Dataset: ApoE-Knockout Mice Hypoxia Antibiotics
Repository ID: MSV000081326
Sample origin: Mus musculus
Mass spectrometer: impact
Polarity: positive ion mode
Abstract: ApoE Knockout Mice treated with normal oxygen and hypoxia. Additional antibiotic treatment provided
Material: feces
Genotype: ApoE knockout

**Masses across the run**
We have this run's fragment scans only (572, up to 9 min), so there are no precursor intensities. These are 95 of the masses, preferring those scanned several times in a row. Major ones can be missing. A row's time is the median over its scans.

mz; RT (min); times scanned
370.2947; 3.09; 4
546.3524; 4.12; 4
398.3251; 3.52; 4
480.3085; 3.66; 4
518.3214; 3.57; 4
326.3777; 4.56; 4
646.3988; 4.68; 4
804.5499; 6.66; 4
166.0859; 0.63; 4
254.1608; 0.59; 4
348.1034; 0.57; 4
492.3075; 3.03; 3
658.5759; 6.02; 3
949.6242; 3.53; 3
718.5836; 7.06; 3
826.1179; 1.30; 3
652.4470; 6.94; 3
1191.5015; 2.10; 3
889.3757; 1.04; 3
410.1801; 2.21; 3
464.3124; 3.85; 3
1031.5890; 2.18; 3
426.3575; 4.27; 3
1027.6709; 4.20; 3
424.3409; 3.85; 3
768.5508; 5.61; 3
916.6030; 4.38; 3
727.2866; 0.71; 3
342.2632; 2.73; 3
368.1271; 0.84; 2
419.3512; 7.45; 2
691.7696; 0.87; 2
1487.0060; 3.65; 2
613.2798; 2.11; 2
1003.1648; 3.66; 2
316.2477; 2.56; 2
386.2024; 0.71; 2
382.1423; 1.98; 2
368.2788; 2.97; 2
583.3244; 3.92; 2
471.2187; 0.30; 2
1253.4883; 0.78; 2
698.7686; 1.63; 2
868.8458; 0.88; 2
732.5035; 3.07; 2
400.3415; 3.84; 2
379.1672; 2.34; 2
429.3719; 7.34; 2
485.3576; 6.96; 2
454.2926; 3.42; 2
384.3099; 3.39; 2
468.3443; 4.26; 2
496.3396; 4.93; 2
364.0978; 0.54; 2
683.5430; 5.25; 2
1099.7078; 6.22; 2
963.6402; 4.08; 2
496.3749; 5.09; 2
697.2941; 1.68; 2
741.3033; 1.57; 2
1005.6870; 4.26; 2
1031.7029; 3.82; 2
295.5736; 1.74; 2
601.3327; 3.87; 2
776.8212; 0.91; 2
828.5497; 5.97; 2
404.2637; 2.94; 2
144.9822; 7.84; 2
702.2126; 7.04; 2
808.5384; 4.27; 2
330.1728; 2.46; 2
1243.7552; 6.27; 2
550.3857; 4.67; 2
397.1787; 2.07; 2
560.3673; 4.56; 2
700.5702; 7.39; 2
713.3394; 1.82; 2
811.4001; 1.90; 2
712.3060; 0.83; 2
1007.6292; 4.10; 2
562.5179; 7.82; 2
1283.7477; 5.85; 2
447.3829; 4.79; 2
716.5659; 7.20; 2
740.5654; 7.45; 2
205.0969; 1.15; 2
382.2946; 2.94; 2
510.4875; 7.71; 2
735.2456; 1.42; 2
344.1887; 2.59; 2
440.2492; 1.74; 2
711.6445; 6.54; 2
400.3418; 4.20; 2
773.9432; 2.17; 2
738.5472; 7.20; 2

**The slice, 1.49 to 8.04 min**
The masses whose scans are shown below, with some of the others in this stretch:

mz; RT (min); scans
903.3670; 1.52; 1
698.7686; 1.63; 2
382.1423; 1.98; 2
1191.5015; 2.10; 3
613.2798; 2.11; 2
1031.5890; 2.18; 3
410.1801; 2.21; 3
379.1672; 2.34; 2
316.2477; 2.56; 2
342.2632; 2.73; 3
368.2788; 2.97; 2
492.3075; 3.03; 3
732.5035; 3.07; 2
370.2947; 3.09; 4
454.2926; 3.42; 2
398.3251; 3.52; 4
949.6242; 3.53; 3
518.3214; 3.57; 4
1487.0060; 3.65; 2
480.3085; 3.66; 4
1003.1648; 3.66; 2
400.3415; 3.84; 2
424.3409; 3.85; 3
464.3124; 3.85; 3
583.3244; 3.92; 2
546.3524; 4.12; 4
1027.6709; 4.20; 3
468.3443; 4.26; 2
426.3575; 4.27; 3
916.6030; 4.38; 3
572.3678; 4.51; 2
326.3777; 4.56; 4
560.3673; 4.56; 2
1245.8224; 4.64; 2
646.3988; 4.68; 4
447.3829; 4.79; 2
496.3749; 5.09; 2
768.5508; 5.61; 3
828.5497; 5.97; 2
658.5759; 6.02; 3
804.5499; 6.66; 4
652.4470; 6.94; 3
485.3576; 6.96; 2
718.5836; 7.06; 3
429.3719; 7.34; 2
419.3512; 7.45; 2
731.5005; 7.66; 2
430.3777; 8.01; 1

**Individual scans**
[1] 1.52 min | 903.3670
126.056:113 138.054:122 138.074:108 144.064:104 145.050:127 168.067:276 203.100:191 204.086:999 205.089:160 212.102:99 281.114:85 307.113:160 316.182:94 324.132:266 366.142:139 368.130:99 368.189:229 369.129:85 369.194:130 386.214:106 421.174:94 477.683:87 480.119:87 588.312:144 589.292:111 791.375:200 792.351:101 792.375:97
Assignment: Low-mass fragments fit 144.064 C6H10NO3+.

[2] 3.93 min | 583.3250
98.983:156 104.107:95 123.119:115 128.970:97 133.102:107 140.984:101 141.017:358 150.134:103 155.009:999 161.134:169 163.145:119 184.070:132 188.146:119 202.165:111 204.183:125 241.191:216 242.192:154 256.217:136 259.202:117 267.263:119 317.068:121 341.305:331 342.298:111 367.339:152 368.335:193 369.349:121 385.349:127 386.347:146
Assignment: Low-mass fragments fit 104.107 C5H14NO+.

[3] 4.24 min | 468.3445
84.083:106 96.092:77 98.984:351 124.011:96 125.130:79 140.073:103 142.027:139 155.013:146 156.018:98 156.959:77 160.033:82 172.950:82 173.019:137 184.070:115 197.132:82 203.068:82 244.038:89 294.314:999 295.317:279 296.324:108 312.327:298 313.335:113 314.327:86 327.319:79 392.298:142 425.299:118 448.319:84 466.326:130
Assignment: Ion formula C23H51NO6P+; adduct and structure open.

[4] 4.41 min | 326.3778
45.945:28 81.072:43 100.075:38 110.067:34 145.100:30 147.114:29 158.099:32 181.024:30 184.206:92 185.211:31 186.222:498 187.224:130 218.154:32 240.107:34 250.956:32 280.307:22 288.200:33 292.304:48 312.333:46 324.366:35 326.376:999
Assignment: [M]+ of C22H48N; probably Didecyl-dimethylammonium, CCCCCCCCCC[N+](C)(C)CCCCCCCCCC or a near isomer. Class: Organonitrogen compounds.
Peak formulas, by exact mass: 326.376 = precursor; 186.222 = C12H28N+; 184.206 = C12H26N+
Ranked candidates for C22H48N [M]+: Didecyl-dimethylammonium, CCCCCCCCCC[N+](C)(C)CCCCCCCCCC: 0.45; other: 0.55

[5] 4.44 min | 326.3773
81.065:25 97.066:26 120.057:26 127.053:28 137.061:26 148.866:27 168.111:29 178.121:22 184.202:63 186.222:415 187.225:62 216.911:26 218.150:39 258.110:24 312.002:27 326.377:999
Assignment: [M]+ of C22H48N; probably Didecyl-dimethylammonium, CCCCCCCCCC[N+](C)(C)CCCCCCCCCC or a near isomer.
Peak formulas, by exact mass: 326.377 = precursor; 186.222 = C12H28N+
Ranked candidates for C22H48N [M]+: Didecyl-dimethylammonium, CCCCCCCCCC[N+](C)(C)CCCCCCCCCC: 0.34; other: 0.66

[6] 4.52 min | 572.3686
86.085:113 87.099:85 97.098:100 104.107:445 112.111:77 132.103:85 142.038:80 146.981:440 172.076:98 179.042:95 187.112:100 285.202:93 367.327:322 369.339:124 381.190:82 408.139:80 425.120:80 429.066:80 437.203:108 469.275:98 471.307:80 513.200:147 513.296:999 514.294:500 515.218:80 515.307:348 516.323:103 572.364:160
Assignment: A weak lead: LPC 20:1, C28H56NO7P, [M+Na]+.
Peak formulas, by exact mass: 515.307 = C25H49NaO7P+; 513.296 = C25H47NaO7P+; 369.339 = C26H43N+•; 285.202 = C14H30NaO4+; 146.981 = C2H5NaO4P+; 112.111 = C7H14N+; 104.107 = C5H14NO+

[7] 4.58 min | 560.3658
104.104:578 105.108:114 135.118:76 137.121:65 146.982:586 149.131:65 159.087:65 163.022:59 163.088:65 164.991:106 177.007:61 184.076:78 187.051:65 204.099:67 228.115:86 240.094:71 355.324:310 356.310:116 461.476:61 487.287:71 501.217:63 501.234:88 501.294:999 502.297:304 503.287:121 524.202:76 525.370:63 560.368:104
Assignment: A weak lead: LPC 19:0, C27H56NO7P, [M+Na]+.

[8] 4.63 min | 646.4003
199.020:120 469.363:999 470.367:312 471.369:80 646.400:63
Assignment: Not annotated.

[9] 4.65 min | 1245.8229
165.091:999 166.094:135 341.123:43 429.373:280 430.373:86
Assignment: Tentative composition C70H117O18+.
Peak formulas, by exact mass: 429.373 = C29H49O2+; 341.123 = C16H21O8+; 165.091 = C10H13O2+

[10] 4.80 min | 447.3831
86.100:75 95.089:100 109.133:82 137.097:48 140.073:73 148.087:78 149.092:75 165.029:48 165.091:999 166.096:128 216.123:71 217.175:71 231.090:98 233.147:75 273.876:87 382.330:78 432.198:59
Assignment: Likely formula C29H50O3 ([M+H]+, ion C29H51O3+). This scan alone may not settle the call.
Peak formulas, by exact mass: 165.091 = C10H13O2+
Ranked candidates for C29H50O3 [M+H]+: Cc1c(C)c2c(c(C)c1O)CCC(C)(CCCC(C)CC(O)CC(C)CCCC(C)C)O2: 0.16; 13-hydroxy-alpha-tocopherol, Cc1c(C)c2c(c(C)c1O)CCC(C)(CCCC(C)CCCC(C)CCCC(C)CO)O2: 0.10; Cc1c(C)c2c(c(C)c1O)CCC(C)(CCCC(C)CCCC(C)CCCC(C)(C)O)O2: 0.06; Cc1c(C)c2c(c(C)c1O)CCC(C)(CCCC(C)CCCC(C)CCC(O)C(C)C)O2: 0.04; Tocopherylquinone, CC1=C(C)C(=O)C(CCC(C)(O)CCCC(C)CCCC(C)CCCC(C)C)=C(C)C1=O: 0.04; other: 0.60

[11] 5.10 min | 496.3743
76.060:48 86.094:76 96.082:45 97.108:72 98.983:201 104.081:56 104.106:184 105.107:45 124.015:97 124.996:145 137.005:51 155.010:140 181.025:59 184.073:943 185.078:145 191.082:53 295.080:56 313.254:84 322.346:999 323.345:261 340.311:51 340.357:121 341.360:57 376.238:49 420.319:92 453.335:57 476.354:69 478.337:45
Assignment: Likely formula C25H54NO6P ([M+H]+, ion C25H55NO6P+).
Peak formulas, by exact mass: 340.357 = C22H46NO+; 322.346 = C22H44N+; 191.082 = C8H16O3P+; 184.073 = C5H15NO4P+; 181.025 = C5H10O5P+; 155.010 = C3H8O5P+; 124.015 = C2H7NO3P+; 104.106 = C5H14NO+; 98.983 = H4O4P+

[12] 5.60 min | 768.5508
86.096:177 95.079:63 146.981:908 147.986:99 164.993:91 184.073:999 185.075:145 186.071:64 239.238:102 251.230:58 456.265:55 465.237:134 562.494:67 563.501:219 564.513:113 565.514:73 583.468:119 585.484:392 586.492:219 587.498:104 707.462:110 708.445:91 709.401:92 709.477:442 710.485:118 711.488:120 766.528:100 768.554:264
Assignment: Tentative composition C43H79NO8P+. Class: Glycerophospholipids.
Peak formulas, by exact mass: 768.554 = precursor; 710.485 = C40H71O8P+•; 709.477 = C40H70O8P+; 586.492 = C34H69NO4P+; 585.484 = C38H65O4+; 565.514 = C36H69O4+; 563.501 = C36H67O4+; 562.494 = C32H69NO4P+; 184.073 = C5H15NO4P+; 86.096 = C5H12N+

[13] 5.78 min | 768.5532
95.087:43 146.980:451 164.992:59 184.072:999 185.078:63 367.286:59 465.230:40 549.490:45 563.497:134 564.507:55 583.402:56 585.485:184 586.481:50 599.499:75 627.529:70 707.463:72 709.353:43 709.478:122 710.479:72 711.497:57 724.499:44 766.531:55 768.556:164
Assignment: Tentative composition C43H79NO8P+.
Peak formulas, by exact mass: 768.556 = precursor; 709.478 = C40H70O8P+; 627.529 = C41H71O4+; 599.499 = C39H67O4+; 586.481 = C37H64NO4+; 585.485 = C38H65O4+; 564.507 = C32H71NO4P+; 184.072 = C5H15NO4P+

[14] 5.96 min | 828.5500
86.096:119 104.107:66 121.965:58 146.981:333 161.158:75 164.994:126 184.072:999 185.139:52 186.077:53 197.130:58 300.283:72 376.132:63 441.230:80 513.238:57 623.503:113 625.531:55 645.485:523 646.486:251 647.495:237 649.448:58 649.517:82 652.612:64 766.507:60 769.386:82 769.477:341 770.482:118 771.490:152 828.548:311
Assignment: Tentative composition C46H80NNaO8P+.
Peak formulas, by exact mass: 828.548 = precursor; 771.490 = C43H73NaO8P+; 769.477 = C43H71NaO8P+; 623.503 = C41H67O4+; 513.238 = C27H39NaO6P+; 146.981 = C2H5NaO4P+; 104.107 = C5H14NO+; 86.096 = C5H12N+

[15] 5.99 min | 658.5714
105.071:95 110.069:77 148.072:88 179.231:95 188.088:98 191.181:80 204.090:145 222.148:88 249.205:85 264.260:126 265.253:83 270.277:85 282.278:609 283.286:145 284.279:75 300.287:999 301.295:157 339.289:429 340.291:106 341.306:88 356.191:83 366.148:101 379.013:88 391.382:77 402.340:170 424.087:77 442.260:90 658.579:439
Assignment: Likely the lipid Cer 42:5;O3 (C42H75NO4, [M+H]+). This scan alone may not settle the call.
Peak formulas, by exact mass: 658.579 = precursor; 341.306 = C21H41O3+; 339.289 = C21H39O3+; 300.287 = C18H38NO2+; 282.278 = C18H36NO+; 270.277 = C17H36NO+; 265.253 = C18H33O+; 249.205 = C13H29O4+; 222.148 = C13H20NO2+

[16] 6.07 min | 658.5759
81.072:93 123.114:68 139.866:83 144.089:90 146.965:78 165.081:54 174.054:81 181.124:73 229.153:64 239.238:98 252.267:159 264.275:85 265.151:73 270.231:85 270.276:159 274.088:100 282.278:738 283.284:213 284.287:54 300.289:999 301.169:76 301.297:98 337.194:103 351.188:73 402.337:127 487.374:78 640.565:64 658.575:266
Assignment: Likely the lipid Cer 42:5;O3 (C42H75NO4, [M+H]+).
Peak formulas, by exact mass: 658.575 = precursor; 640.565 = C42H74NO3+; 487.374 = C31H51O4+; 402.337 = C26H44NO2+; 300.289 = C18H38NO2+; 282.278 = C18H36NO+; 252.267 = C17H34N+; 174.054 = C10H8NO2+

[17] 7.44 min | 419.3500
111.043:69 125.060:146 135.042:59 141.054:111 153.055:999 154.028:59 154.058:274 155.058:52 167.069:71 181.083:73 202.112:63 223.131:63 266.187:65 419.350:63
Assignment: Likely formula C27H46O3 ([M+H]+, ion C27H47O3+).
Peak formulas, by exact mass: 419.350 = precursor; 167.069 = C9H11O3+; 153.055 = C8H9O3+; 141.054 = C7H9O3+; 125.060 = C7H9O2+; 111.043 = C6H7O2+
Ranked candidates for C27H46O3 [M+H]+: CCCCCCCCCCCCCCCCCCCCC1=CC(=O)C=C(OC)C1=O (in silico): 0.08; COc1c(O)cc(O)cc1CCC(C)CCCC(C)CCCC(C)CCC=C(C)C: 0.04; other: 0.88

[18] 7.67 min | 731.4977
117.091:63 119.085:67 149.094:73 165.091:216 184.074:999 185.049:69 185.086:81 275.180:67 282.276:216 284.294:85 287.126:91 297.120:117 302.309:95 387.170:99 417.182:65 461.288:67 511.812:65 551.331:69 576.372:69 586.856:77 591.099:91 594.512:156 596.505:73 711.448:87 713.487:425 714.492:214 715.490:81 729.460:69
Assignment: Neutral losses: H2O to 713.487. Low-mass fragments fit 165.091 C10H13O2+, 119.085 C9H11+.

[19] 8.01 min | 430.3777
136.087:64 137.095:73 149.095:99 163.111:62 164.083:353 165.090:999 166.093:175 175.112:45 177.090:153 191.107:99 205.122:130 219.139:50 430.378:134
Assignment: Tentative composition C29H49O2+. The selected precursor is its M+1 isotope peak.

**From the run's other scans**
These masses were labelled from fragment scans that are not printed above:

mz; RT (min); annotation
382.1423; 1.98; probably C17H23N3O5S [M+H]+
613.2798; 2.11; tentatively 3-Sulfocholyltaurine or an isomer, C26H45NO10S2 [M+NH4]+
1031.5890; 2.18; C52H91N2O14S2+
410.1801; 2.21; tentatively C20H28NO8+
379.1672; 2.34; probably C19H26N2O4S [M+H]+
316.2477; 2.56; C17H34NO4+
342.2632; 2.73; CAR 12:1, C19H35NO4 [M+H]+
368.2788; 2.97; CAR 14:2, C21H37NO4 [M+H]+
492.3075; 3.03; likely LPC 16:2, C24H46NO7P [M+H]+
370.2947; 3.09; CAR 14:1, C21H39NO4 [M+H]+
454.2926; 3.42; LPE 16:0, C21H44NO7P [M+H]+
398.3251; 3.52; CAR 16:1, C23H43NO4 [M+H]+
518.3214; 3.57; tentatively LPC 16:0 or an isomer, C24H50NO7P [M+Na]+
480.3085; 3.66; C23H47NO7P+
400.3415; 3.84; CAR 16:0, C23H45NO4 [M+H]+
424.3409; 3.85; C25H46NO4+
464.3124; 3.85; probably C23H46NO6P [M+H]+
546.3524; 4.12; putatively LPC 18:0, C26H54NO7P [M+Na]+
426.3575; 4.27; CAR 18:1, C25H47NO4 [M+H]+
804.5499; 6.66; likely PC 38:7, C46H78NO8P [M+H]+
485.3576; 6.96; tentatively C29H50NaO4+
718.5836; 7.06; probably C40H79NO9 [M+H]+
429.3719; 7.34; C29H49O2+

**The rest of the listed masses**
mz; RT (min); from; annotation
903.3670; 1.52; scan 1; not assigned
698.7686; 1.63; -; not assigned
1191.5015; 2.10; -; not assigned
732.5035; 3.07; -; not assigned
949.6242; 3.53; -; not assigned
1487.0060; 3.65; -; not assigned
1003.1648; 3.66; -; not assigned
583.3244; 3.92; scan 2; not assigned
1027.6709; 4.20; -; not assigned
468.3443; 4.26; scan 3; probably C23H51NO6P+
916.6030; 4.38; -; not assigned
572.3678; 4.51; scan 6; tentatively LPC 20:1, C28H56NO7P [M+Na]+
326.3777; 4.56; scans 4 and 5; likely Didecyl-dimethylammonium or an isomer, C22H48N [M]+, usually a lab contaminant
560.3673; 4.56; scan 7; tentatively LPC 19:0, C27H56NO7P [M+Na]+
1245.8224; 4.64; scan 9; tentatively C70H117O18+
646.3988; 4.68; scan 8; not assigned
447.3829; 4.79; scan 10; probably C29H50O3 [M+H]+
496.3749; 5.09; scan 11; probably C25H54NO6P [M+H]+
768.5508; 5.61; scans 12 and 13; tentatively C43H79NO8P+
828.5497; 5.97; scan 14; tentatively C46H80NNaO8P+
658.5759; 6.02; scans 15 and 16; likely Cer 42:5;O3, C42H75NO4 [M+H]+
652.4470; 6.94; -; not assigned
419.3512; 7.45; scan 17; probably C27H46O3 [M+H]+
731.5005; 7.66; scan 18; not assigned
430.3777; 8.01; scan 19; perhaps an isotope peak of C29H49O2+